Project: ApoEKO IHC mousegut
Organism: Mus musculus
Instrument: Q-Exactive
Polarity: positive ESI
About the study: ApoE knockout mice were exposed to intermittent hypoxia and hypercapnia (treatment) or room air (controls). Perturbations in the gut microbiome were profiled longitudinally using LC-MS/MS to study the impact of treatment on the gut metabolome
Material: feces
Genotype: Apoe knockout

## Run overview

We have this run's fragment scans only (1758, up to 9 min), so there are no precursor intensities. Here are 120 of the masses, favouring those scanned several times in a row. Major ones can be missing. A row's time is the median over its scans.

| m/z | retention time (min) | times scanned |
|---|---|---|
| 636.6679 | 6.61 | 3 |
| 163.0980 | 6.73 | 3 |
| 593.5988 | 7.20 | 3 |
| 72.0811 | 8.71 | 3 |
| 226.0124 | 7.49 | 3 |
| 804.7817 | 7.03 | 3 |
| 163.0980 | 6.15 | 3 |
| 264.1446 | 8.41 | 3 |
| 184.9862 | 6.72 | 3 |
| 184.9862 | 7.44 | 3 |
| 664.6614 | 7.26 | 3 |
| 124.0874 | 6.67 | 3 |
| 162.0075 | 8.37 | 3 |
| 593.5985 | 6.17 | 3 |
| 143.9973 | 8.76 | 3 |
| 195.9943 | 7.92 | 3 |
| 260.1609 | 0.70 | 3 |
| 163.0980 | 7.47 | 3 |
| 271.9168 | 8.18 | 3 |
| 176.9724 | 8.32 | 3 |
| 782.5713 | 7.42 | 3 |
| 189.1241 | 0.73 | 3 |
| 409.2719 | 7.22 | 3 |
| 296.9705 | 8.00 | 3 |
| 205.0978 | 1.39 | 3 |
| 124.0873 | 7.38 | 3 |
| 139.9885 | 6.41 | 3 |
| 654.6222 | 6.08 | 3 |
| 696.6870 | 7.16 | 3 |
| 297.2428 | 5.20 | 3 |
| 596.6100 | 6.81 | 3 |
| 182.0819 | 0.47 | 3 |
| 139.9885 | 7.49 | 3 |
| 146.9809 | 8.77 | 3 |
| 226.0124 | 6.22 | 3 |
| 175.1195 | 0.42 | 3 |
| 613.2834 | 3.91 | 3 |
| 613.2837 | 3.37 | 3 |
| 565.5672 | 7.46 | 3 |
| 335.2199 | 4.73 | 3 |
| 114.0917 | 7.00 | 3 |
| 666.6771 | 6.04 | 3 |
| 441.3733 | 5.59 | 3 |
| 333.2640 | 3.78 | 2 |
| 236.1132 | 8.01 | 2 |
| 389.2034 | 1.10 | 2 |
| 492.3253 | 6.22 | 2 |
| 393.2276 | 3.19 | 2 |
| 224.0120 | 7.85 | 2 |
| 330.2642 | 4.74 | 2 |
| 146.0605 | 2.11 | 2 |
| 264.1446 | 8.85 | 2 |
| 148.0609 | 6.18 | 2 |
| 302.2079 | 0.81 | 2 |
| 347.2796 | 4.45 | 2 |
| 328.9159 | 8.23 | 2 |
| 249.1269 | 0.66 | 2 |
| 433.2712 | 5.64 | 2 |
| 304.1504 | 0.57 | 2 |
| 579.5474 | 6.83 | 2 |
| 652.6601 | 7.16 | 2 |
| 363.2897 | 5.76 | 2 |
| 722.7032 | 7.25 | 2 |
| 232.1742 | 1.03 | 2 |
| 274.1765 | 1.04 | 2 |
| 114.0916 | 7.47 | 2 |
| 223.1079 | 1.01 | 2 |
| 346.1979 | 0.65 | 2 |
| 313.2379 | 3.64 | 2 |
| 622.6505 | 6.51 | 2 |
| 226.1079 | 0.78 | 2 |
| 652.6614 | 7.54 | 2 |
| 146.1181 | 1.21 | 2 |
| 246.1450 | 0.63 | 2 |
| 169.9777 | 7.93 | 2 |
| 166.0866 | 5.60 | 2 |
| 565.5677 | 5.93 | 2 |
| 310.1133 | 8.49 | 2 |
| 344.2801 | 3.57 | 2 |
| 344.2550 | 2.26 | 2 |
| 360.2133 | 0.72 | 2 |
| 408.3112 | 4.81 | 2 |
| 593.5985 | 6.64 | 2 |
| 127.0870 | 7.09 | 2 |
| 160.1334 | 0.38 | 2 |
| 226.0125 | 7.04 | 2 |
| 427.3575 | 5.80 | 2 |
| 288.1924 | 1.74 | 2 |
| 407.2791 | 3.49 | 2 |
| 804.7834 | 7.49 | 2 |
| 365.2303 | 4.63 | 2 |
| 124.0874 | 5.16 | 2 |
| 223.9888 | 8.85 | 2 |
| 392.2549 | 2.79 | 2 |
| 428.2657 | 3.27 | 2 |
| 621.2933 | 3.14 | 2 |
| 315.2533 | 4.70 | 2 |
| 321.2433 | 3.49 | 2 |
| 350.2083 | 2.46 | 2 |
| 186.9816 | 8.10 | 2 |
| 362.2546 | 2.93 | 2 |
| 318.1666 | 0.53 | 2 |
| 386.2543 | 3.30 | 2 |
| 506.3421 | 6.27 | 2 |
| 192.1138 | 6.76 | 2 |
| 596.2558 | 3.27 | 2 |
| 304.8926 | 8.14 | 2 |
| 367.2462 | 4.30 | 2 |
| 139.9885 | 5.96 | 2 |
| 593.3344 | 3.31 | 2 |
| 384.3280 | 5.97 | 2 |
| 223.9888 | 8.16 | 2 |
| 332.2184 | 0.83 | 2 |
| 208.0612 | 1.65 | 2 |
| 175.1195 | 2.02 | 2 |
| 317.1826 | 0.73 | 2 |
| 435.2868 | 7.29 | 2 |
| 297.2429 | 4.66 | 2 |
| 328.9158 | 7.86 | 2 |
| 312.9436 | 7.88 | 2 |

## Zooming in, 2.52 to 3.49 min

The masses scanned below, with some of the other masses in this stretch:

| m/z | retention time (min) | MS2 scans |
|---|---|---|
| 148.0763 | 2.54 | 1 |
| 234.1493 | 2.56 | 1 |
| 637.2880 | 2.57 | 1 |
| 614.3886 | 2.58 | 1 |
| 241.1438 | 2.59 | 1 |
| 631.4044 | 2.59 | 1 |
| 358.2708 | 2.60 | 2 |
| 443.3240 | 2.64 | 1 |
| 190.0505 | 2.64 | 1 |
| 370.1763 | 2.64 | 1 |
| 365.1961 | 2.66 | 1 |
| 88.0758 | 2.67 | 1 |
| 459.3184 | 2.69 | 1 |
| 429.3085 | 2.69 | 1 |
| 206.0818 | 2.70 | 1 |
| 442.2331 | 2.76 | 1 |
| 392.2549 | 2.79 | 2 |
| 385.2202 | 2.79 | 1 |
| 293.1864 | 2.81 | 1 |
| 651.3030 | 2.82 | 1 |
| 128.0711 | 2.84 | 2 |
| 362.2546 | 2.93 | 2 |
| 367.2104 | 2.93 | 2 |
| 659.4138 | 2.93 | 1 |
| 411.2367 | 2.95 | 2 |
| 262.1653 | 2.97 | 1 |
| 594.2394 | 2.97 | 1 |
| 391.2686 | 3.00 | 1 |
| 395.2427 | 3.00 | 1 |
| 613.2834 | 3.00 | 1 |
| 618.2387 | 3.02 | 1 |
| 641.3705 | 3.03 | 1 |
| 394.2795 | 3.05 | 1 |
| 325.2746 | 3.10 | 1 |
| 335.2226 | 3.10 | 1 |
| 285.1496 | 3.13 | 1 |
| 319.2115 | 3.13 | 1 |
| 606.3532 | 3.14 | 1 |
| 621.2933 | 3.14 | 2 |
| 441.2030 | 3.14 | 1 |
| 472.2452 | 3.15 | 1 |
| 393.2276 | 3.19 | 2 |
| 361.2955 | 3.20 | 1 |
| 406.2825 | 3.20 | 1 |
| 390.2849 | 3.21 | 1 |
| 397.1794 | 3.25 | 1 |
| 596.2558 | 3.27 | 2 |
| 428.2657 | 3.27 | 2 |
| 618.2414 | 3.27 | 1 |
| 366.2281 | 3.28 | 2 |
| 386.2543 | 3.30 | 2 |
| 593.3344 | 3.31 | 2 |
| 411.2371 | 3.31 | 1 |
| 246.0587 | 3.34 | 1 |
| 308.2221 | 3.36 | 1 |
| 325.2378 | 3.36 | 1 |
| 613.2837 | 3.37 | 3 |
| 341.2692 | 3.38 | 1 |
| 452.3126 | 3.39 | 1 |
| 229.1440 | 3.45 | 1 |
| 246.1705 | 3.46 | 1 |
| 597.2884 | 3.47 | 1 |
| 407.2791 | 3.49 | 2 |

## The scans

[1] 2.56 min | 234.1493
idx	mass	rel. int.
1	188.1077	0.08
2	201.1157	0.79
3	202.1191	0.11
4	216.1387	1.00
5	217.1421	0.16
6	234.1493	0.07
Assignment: Composition C14H20NO2+; not identified further. Class: Indoles and derivatives.
Peak formulas, by exact mass:
188.1077 C12H14NO+
201.1157 C13H15NO+•
216.1387 C14H18NO+
234.1493 C14H20NO2+ (precursor)

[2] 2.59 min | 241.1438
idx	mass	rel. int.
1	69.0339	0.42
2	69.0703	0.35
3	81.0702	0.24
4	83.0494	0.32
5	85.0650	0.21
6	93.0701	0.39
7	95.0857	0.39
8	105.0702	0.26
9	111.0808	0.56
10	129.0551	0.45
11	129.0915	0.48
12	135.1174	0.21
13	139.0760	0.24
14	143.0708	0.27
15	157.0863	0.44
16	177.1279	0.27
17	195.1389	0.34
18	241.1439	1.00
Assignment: C13H21O4+ fits the precursor's mass; [M+H]+ of C13H20O4. Structure not assigned.
Peak formulas, by exact mass:
69.0339 C4H5O+
69.0703 C5H9+
81.0702 C6H9+
83.0494 C5H7O+
85.0650 C5H9O+
93.0701 C7H9+
95.0857 C7H11+
105.0702 C8H9+
111.0808 C7H11O+
129.0551 C6H9O3+
129.0915 C7H13O2+
135.1174 C10H15+
139.0760 C8H11O2+
143.0708 C7H11O3+
157.0863 C8H13O3+
177.1279 C12H17O+
195.1389 C12H19O2+
241.1439 C13H21O4+ (precursor)

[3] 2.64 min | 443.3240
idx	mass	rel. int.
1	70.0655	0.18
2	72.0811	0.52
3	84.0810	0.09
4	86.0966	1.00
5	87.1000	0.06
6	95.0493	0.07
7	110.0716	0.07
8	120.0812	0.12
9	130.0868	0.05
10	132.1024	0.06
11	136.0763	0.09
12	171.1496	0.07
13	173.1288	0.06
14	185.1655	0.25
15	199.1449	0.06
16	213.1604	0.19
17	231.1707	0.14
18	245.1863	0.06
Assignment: Likely formula C22H42N4O5 ([M+H]+, ion C22H43N4O5+). Class: Polypeptides.
Peak formulas, by exact mass:
70.0655 C4H8N+
72.0811 C4H10N+
84.0810 C5H10N+
86.0966 C5H12N+
95.0493 C6H7O+
110.0716 C5H8N3+
120.0812 C8H10N+
130.0868 C6H12NO2+
132.1024 C6H14NO2+
136.0763 C8H10NO+
171.1496 C9H19N2O+
173.1288 C8H17N2O2+
185.1655 C10H21N2O+
199.1449 C10H19N2O2+
213.1604 C11H21N2O2+
231.1707 C11H23N2O3+
245.1863 C12H25N2O3+

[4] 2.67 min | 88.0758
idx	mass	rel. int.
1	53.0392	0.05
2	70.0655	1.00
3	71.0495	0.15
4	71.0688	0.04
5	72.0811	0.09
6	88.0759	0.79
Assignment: Likely formula C4H9NO ([M+H]+, ion C4H10NO+).
Ranked candidates for C4H9NO [M+H]+:
2-(1-Aziridinyl)ethanol, OCCN1CC1: 0.11
butanal oxime, CCCC=NO: 0.05
none of these: 0.84
Peak formulas, by exact mass:
53.0392 C4H5+
70.0655 C4H8N+
71.0495 C4H7O+
88.0759 C4H10NO+ (precursor)

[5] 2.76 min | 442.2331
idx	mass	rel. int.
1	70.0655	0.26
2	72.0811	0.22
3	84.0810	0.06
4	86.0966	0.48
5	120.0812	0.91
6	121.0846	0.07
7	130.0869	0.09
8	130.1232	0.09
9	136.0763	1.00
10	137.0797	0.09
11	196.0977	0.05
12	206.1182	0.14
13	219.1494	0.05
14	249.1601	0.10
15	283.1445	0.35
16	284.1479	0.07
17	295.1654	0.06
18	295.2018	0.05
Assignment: Likely formula C24H31N3O5 ([M+H]+, ion C24H32N3O5+). Class: Carboxylic acids and derivatives.
Ranked candidates for C24H31N3O5 [M+H]+:
Tyr-Phe-Leu, CC(C)CC(NC(=O)C(Cc1ccccc1)NC(=O)C(N)Cc1ccc(O)cc1)C(=O)O: 0.09
Phe-Tyr-Leu, CC(C)CC(NC(=O)C(Cc1ccc(O)cc1)NC(=O)C(N)Cc1ccccc1)C(=O)O: 0.08
Phe-Tyr-Ile, CCC(C)C(NC(=O)C(Cc1ccc(O)cc1)NC(=O)C(N)Cc1ccccc1)C(=O)O: 0.06
Tyr-Phe-Ile, CCC(C)C(NC(=O)C(Cc1ccccc1)NC(=O)C(N)Cc1ccc(O)cc1)C(=O)O: 0.04
none of these: 0.73
Peak formulas, by exact mass:
70.0655 C4H8N+
72.0811 C4H10N+
84.0810 C5H10N+
86.0966 C5H12N+
120.0812 C8H10N+
130.0869 C6H12NO2+
130.1232 C7H16NO+
136.0763 C8H10NO+
196.0977 C10H14NO3+
206.1182 C12H16NO2+
219.1494 C13H19N2O+
249.1601 C14H21N2O2+
283.1445 C17H19N2O2+
295.1654 C15H23N2O4+
295.2018 C16H27N2O3+

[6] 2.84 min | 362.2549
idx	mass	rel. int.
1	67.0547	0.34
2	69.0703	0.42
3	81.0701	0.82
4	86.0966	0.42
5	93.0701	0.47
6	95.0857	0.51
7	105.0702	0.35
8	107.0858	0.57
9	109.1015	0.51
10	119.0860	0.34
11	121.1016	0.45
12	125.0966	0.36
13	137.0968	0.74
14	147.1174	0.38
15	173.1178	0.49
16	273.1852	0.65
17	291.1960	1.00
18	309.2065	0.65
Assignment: Composition C18H36NO6+; not identified further.
Peak formulas, by exact mass:
67.0547 C5H7+
69.0703 C5H9+
81.0701 C6H9+
93.0701 C7H9+
95.0857 C7H11+
105.0702 C8H9+
107.0858 C8H11+
109.1015 C8H13+
119.0860 C9H11+
121.1016 C9H13+
125.0966 C8H13O+
137.0968 C9H13O+
147.1174 C11H15+
173.1178 C9H17O3+
273.1852 C18H25O2+
291.1960 C18H27O3+
309.2065 C18H29O4+

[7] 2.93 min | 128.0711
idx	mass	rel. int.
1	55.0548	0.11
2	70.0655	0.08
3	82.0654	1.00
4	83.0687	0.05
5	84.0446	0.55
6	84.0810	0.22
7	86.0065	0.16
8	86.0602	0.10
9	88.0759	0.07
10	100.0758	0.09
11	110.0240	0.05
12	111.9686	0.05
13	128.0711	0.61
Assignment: Composition C6H10NO2+; not identified further. Class: Carboxylic acids and derivatives.
Ranked candidates for C6H11NO3 [M+H-H2O]+:
Allysine, NC(CCCC=O)C(=O)O: 0.07
5-oxo-norleucine, CC(=O)CCC(N)C(=O)O: 0.04
4-amino-5-oxohexanoic acid, CC(=O)C(N)CCC(=O)O: 0.04
none of these: 0.85
Peak formulas, by exact mass:
55.0548 C4H7+
70.0655 C4H8N+
82.0654 C5H8N+
84.0446 C4H6NO+
84.0810 C5H10N+
86.0602 C4H8NO+
100.0758 C5H10NO+
128.0711 C6H10NO2+ (precursor)

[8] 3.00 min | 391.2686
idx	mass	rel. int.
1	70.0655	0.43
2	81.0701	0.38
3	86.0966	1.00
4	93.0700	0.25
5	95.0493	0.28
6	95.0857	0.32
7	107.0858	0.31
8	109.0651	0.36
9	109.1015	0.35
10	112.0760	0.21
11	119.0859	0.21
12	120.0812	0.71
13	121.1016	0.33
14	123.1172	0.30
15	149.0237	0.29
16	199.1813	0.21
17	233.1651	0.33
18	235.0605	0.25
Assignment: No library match. No formula scored well. By mass alone: 123.1172 C9H15+, 121.1016 C9H13+, 120.0812 C8H10N+, 119.0859 C9H11+, 112.0760 C6H10NO+, 109.1015 C8H13+, 109.0651 C7H9O+, 107.0858 C8H11+, 95.0857 C7H11+, 95.0493 C6H7O+, 93.0700 C7H9+, 86.0966 C5H12N+, 81.0701 C6H9+, 70.0655 C4H8N+. Commonly read as 120.0812 (phenylalanine immonium), 86.0966 (leucine or isoleucine immonium), 70.0655 (proline immonium), though other structures fit.

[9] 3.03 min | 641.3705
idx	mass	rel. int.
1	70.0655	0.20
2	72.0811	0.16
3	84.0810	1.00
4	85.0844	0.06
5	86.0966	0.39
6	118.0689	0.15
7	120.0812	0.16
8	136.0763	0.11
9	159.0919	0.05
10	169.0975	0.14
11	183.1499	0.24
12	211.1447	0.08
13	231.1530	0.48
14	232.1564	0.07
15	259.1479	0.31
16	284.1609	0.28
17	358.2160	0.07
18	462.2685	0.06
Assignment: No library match. No formula scored well. By mass alone: 169.0975 C8H13N2O2+, 136.0763 C8H10NO+, 120.0812 C8H10N+, 86.0966 C5H12N+, 84.0810 C5H10N+, 72.0811 C4H10N+, 70.0655 C4H8N+. Commonly read as 120.0812 (phenylalanine immonium), 86.0966 (leucine or isoleucine immonium), 84.0810 (lysine or pipecolate immonium), though other structures fit.

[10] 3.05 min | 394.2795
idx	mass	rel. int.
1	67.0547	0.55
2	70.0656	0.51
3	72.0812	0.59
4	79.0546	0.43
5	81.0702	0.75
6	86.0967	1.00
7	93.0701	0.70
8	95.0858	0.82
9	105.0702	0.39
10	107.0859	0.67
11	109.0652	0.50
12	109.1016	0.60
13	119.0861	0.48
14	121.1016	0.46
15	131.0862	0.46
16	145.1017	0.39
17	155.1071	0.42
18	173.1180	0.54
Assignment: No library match. Tentative formulas, best first: C19H40NO7+, score 0.47. By mass alone: 173.1180 C9H17O3+, 155.1071 C9H15O2+, 145.1017 C11H13+, 131.0862 C10H11+, 121.1016 C9H13+, 119.0861 C9H11+, 109.1016 C8H13+, 109.0652 C7H9O+, 107.0859 C8H11+, 105.0702 C8H9+, 95.0858 C7H11+, 93.0701 C7H9+, 86.0967 C5H12N+, 81.0702 C6H9+, 79.0546 C6H7+, 72.0812 C4H10N+, 70.0656 C4H8N+, 67.0547 C5H7+. Commonly read as 86.0967 (leucine or isoleucine immonium), 70.0656 (proline immonium), though other structures fit.

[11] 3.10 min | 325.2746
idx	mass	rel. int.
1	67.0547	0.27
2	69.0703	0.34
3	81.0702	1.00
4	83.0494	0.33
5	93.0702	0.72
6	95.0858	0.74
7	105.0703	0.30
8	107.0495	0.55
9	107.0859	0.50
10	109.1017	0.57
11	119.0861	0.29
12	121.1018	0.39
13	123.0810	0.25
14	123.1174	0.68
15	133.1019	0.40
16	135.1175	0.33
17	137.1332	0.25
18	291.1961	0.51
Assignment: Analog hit: FA 18:2;O | [M+H]+ | delta +28.0313 | +C2H4. Formula C20H36O3, [M+H]+. The scaffold is a hypothesis.
Peak formulas, by exact mass:
67.0547 C5H7+
69.0703 C5H9+
81.0702 C6H9+
83.0494 C5H7O+
93.0702 C7H9+
95.0858 C7H11+
105.0703 C8H9+
107.0859 C8H11+
109.1017 C8H13+
119.0861 C9H11+
121.1018 C9H13+
123.1174 C9H15+
133.1019 C10H13+
135.1175 C10H15+
137.1332 C10H17+

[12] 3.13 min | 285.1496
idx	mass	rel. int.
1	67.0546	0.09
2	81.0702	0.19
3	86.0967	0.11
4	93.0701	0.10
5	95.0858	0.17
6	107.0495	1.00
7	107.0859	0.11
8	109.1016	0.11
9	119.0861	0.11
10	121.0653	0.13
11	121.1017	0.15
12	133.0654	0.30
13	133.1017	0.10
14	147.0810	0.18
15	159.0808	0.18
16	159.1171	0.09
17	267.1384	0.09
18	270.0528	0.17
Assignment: Precursor ion composition C18H21O3+; no structure assigned.
Peak formulas, by exact mass:
67.0546 C5H7+
81.0702 C6H9+
93.0701 C7H9+
95.0858 C7H11+
107.0495 C7H7O+
107.0859 C8H11+
109.1016 C8H13+
119.0861 C9H11+
121.0653 C8H9O+
121.1017 C9H13+
133.0654 C9H9O+
133.1017 C10H13+
147.0810 C10H11O+
159.0808 C11H11O+
159.1171 C12H15+
267.1384 C18H19O2+

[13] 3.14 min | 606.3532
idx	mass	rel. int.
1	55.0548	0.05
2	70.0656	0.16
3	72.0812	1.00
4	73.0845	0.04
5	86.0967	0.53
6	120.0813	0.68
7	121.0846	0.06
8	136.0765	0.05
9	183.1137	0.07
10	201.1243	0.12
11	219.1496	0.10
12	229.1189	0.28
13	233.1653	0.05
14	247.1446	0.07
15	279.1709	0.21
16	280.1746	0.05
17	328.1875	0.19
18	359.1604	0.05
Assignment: Likely formula C30H47N5O8 ([M+H]+, ion C30H48N5O8+). Class: Polypeptides.
Peak formulas, by exact mass:
55.0548 C4H7+
70.0656 C4H8N+
72.0812 C4H10N+
86.0967 C5H12N+
120.0813 C8H10N+
136.0765 C8H10NO+
183.1137 C9H15N2O2+
201.1243 C9H17N2O3+
219.1496 C13H19N2O+
229.1189 C10H17N2O4+
233.1653 C14H21N2O+
247.1446 C14H19N2O2+
279.1709 C15H23N2O3+
328.1875 C15H26N3O5+
359.1604 C19H23N2O5+

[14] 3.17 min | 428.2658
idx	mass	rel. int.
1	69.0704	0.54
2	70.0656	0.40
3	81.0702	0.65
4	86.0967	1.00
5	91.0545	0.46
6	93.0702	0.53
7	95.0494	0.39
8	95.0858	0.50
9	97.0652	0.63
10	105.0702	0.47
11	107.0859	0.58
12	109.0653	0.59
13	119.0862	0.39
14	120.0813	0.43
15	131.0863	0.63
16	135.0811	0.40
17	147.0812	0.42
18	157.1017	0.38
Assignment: Composition C22H38NO7+; not identified further.
Peak formulas, by exact mass:
69.0704 C5H9+
81.0702 C6H9+
91.0545 C7H7+
93.0702 C7H9+
95.0494 C6H7O+
95.0858 C7H11+
97.0652 C6H9O+
105.0702 C8H9+
107.0859 C8H11+
109.0653 C7H9O+
119.0862 C9H11+
131.0863 C10H11+
135.0811 C9H11O+
147.0812 C10H11O+
157.1017 C12H13+

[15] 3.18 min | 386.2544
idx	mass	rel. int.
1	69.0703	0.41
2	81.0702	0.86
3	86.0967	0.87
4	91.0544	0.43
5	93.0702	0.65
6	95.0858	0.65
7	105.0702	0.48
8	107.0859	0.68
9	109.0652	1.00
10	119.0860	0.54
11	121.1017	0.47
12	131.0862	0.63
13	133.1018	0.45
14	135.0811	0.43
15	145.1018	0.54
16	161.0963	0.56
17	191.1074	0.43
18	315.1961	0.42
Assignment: Composition C20H36NO6+; not identified further.
Peak formulas, by exact mass:
69.0703 C5H9+
81.0702 C6H9+
91.0544 C7H7+
93.0702 C7H9+
95.0858 C7H11+
105.0702 C8H9+
107.0859 C8H11+
109.0652 C7H9O+
119.0860 C9H11+
121.1017 C9H13+
131.0862 C10H11+
133.1018 C10H13+
135.0811 C9H11O+
145.1018 C11H13+
161.0963 C11H13O+
191.1074 C12H15O2+
315.1961 C20H27O3+

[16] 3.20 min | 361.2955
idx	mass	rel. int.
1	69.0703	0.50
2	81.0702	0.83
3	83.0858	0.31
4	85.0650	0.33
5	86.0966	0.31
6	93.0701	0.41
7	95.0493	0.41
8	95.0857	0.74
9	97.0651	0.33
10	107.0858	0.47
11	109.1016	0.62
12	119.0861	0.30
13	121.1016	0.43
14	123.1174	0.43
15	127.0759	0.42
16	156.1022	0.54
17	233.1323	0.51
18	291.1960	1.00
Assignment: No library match. No formula scored well. By mass alone: 156.1022 C8H14NO2+, 127.0759 C7H11O2+, 123.1174 C9H15+, 121.1016 C9H13+, 119.0861 C9H11+, 109.1016 C8H13+, 107.0858 C8H11+, 97.0651 C6H9O+, 95.0857 C7H11+, 95.0493 C6H7O+, 93.0701 C7H9+, 86.0966 C5H12N+, 85.0650 C5H9O+, 83.0858 C6H11+, 81.0702 C6H9+, 69.0703 C5H9+. Commonly read as 86.0966 (leucine or isoleucine immonium), though other structures fit.

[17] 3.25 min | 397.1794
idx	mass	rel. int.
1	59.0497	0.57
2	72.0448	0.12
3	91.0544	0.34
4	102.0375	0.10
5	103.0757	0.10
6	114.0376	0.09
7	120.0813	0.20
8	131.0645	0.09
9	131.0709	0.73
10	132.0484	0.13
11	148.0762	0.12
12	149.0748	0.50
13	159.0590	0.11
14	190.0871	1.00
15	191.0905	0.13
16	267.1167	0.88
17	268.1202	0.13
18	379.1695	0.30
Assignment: Likely formula C19H28N2O5S ([M+H]+, ion C19H29N2O5S+).
Ranked candidates for C19H28N2O5S [M+H]+:
CC(C)(CO)C(O)C(=O)NCCC(=O)NCCSC(=O)Cc1ccccc1 (in silico): 0.21
none of these: 0.79
Peak formulas, by exact mass:
59.0497 C3H7O+
72.0448 C3H6NO+
91.0544 C7H7+
102.0375 C4H8NS+
103.0757 C5H11O2+
114.0376 C5H8NS+
120.0813 C8H10N+
131.0645 C5H11N2S+
131.0709 C6H11O3+
132.0484 C5H10NOS+
148.0762 C9H10NO+
149.0748 C5H13N2OS+
159.0590 C6H11N2OS+
190.0871 C11H12NO2+
267.1167 C13H19N2O2S+
379.1695 C19H27N2O4S+

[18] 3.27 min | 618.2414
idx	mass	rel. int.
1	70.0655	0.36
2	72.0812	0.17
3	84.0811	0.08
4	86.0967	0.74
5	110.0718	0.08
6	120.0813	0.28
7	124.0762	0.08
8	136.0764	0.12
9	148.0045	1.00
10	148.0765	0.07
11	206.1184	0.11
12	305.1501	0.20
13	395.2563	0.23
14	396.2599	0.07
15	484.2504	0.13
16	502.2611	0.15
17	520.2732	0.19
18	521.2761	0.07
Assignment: Likely formula C26H45NO10S2 ([M+Na]+, ion C26H45NNaO10S2+). Class: Steroids and steroid derivatives.
Ranked candidates for C26H45NO10S2 [M+Na]+:
CC(CCC(=O)NCCS(=O)(=O)O)C1CCC2C3C(OS(=O)(=O)O)CC4CC(O)CCC4(C)C3CC(O)C12C: 0.10
3-Sulfocholyltaurine, CC(CCC(=O)NCCS(=O)(=O)O)C1CCC2C3C(O)CC4CC(OS(=O)(=O)O)CCC4(C)C3CC(O)C12C: 0.09
CC(CCC(=O)NCCS(=O)(=O)O)C1CCC2C3C(OS(=O)(=O)O)C(O)C4CC(O)CCC4(C)C3CCC12C: 0.06
none of these: 0.75
Peak formulas, by exact mass:
70.0655 C4H8N+
72.0812 C4H10N+
84.0811 C5H10N+
86.0967 C5H12N+
120.0813 C8H10N+
124.0762 C7H10NO+
136.0764 C8H10NO+
148.0045 C2H7NNaO3S+
148.0765 C9H10NO+
206.1184 C12H16NO2+
484.2504 C25H40O7S+•
502.2611 C25H42O8S+•
520.2732 C26H43NNaO6S+

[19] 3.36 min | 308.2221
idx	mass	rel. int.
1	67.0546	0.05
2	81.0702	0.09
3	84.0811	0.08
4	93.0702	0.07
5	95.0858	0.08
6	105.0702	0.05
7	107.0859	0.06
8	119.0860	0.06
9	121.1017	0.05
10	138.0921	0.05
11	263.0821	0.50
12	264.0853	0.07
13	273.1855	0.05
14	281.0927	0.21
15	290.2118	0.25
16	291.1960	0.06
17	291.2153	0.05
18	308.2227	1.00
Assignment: Ion formula probably C18H30NO3+. Another ion of the same compound would help confirm this.
Peak formulas, by exact mass:
67.0546 C5H7+
81.0702 C6H9+
84.0811 C5H10N+
93.0702 C7H9+
95.0858 C7H11+
105.0702 C8H9+
107.0859 C8H11+
119.0860 C9H11+
121.1017 C9H13+
138.0921 C8H12NO+
273.1855 C18H25O2+
290.2118 C18H28NO2+
291.1960 C18H27O3+
308.2227 C18H30NO3+ (precursor)

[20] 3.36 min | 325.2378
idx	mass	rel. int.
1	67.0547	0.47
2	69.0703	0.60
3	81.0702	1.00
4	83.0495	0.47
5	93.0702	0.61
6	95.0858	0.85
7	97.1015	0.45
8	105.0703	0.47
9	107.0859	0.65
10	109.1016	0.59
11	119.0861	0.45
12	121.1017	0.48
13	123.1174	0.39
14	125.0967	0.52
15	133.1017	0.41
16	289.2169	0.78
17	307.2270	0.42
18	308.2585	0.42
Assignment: Composition C19H33O4+; not identified further.
Peak formulas, by exact mass:
67.0547 C5H7+
69.0703 C5H9+
81.0702 C6H9+
83.0495 C5H7O+
93.0702 C7H9+
95.0858 C7H11+
97.1015 C7H13+
105.0703 C8H9+
107.0859 C8H11+
109.1016 C8H13+
119.0861 C9H11+
121.1017 C9H13+
123.1174 C9H15+
125.0967 C8H13O+
133.1017 C10H13+
289.2169 C19H29O2+
307.2270 C19H31O3+

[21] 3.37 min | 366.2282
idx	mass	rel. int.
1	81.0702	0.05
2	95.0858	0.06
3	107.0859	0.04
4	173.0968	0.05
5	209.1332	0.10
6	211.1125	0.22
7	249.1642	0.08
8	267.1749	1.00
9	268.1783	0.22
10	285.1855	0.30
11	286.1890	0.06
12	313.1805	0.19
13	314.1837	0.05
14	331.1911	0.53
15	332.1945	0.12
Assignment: Likely formula C20H28O5 ([M+NH4]+, ion C20H32NO5+). Class: Prenol lipids.
Peak formulas, by exact mass:
81.0702 C6H9+
95.0858 C7H11+
107.0859 C8H11+
173.0968 C12H13O+
249.1642 C19H21+
267.1749 C19H23O+
285.1855 C19H25O2+
313.1805 C20H25O3+
331.1911 C20H27O4+

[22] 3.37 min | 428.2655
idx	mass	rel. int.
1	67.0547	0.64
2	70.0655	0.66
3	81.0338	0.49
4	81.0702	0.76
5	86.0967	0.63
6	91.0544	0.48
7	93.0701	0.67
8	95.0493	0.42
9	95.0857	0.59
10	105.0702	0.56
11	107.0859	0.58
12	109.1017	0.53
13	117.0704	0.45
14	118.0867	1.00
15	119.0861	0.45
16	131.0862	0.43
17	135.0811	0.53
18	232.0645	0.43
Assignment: Composition C22H38NO7+; not identified further.
Peak formulas, by exact mass:
67.0547 C5H7+
81.0338 C5H5O+
81.0702 C6H9+
91.0544 C7H7+
93.0701 C7H9+
95.0493 C6H7O+
95.0857 C7H11+
105.0702 C8H9+
107.0859 C8H11+
109.1017 C8H13+
117.0704 C9H9+
119.0861 C9H11+
131.0862 C10H11+
135.0811 C9H11O+

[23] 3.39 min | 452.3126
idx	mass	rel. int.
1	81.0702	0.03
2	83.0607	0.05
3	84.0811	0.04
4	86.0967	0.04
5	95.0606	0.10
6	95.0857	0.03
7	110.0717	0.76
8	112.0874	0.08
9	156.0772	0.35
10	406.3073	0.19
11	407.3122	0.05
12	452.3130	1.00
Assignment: Likely formula C24H41N3O5 ([M+H]+, ion C24H42N3O5+). Class: Carboxylic acids and derivatives.
Ranked candidates for C24H41N3O5 [M+H]+:
O=C(O)CCCCCCCCCCCCCCCCC(=O)NC(Cc1cnc[nH]1)C(=O)O (in silico): 0.09
O=C(CCCCCCCC1OC1CCCCCCCCO)NC(Cc1cnc[nH]1)C(=O)O (in silico): 0.05
none of these: 0.86
Peak formulas, by exact mass:
81.0702 C6H9+
83.0607 C4H7N2+
84.0811 C5H10N+
86.0967 C5H12N+
95.0606 C5H7N2+
95.0857 C7H11+
110.0717 C5H8N3+
112.0874 C5H10N3+
156.0772 C6H10N3O2+
406.3073 C23H40N3O3+
452.3130 C24H42N3O5+ (precursor)

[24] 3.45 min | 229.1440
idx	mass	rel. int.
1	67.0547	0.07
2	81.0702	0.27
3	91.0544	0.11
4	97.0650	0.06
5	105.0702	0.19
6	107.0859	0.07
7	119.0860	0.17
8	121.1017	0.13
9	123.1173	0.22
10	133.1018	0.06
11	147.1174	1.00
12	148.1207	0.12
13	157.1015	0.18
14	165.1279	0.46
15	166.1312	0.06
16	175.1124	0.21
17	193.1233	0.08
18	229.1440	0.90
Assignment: Tentative: FA 12:2;O2 (C12H20O4, [M+H]+). Class: fatty acid.
Peak formulas, by exact mass:
67.0547 C5H7+
81.0702 C6H9+
91.0544 C7H7+
97.0650 C6H9O+
105.0702 C8H9+
107.0859 C8H11+
119.0860 C9H11+
121.1017 C9H13+
123.1173 C9H15+
133.1018 C10H13+
147.1174 C11H15+
157.1015 C12H13+
165.1279 C11H17O+
175.1124 C12H15O+
193.1233 C12H17O2+
229.1440 C12H21O4+ (precursor)

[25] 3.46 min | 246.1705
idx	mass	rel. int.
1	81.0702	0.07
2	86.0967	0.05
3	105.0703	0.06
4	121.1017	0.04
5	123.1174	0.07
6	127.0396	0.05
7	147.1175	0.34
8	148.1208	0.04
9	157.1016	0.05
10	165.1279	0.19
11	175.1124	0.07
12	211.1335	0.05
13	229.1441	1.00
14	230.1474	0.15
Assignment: Comes out with scan 24, and together they fit one molecule, C12H20O4, as [M+H]+ there and [M+NH4]+ here. The ion is then C12H24NO4+.
Peak formulas, by exact mass:
81.0702 C6H9+
105.0703 C8H9+
121.1017 C9H13+
123.1174 C9H15+
127.0396 C6H7O3+
147.1175 C11H15+
157.1016 C12H13+
165.1279 C11H17O+
175.1124 C12H15O+
211.1335 C12H19O3+
229.1441 C12H21O4+

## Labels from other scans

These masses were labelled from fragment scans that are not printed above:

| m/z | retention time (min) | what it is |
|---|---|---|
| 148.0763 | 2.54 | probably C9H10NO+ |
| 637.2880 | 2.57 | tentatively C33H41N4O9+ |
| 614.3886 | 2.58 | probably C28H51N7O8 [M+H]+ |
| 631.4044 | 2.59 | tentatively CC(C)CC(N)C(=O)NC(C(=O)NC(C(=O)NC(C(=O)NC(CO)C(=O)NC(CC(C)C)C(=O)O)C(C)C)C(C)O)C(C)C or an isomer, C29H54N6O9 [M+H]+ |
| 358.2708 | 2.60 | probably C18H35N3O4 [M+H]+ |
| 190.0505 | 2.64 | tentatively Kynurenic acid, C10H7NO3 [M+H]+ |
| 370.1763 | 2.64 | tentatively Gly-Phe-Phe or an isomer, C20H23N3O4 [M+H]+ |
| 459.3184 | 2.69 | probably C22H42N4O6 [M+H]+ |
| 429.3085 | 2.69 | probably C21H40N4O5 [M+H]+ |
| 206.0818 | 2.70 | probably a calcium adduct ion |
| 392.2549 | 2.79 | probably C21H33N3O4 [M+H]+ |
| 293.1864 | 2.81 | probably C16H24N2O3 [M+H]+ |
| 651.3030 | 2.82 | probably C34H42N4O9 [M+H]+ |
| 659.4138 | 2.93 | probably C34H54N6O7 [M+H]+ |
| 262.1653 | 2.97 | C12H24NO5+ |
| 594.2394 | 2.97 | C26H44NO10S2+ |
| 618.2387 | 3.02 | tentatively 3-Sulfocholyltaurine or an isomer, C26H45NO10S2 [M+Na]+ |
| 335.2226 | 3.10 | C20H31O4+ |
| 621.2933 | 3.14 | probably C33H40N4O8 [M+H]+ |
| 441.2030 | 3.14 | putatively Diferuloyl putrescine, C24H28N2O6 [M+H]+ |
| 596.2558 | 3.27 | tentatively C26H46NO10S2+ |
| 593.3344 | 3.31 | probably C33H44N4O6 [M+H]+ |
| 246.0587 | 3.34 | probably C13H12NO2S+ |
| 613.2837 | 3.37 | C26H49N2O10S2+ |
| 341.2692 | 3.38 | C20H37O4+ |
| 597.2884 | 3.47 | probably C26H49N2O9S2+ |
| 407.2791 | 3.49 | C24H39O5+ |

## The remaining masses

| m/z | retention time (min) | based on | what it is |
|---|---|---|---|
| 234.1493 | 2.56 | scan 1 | C14H20NO2+ |
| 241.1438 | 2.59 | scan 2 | probably C13H20O4 [M+H]+ |
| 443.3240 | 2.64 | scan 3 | probably C22H42N4O5 [M+H]+ |
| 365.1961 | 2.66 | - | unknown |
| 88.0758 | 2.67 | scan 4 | probably C4H9NO [M+H]+ |
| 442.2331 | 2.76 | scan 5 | probably C24H31N3O5 [M+H]+ |
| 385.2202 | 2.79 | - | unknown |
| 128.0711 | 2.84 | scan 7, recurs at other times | C6H10NO2+ (perhaps background, or a peak's tail) |
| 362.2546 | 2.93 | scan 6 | C18H36NO6+ |
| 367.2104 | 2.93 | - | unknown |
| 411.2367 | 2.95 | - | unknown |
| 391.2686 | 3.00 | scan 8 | unknown |
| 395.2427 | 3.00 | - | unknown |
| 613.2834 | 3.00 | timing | probably [M+NH4]+ of the molecule that gives 618.2387 (tentatively 3-Sulfocholyltaurine or an isomer) |
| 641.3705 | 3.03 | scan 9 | unknown |
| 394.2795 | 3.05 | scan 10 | unknown |
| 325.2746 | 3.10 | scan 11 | probably C20H36O3 [M+H]+ |
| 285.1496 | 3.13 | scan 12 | C18H21O3+ |
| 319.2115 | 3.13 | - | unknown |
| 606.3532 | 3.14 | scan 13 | probably C30H47N5O8 [M+H]+ |
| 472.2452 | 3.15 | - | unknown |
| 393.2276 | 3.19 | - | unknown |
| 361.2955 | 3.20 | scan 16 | unknown |
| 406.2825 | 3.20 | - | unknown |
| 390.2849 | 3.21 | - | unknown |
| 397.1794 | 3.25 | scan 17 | probably C19H28N2O5S [M+H]+ |
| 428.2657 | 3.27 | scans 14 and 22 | C22H38NO7+ |
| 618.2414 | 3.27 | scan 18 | probably C26H45NO10S2 [M+Na]+ |
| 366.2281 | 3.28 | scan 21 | probably C20H28O5 [M+NH4]+ |
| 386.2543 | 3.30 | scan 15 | C20H36NO6+ |
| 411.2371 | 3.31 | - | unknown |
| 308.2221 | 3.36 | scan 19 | tentatively C18H30NO3+ |
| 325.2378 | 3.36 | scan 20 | C19H33O4+ |
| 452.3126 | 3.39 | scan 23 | probably C24H41N3O5 [M+H]+ |
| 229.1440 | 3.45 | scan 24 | tentatively FA 12:2;O2 or an isomer, C12H20O4 [M+H]+ |
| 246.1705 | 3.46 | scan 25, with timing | probably [M+NH4]+ of the molecule that gives 229.1440 (tentatively FA 12:2;O2 or an isomer) |

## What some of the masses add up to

- At 3.02 min, 2 masses probably come from one molecule, tentatively 3-Sulfocholyltaurine or an isomer (C26H45NO10S2): 618.2387 [M+Na]+ and 613.2834 [M+NH4]+.
- At 3.45 min, 2 masses probably come from one molecule, tentatively FA 12:2;O2 or an isomer (C12H20O4): 229.1440 [M+H]+ and 246.1705 [M+NH4]+.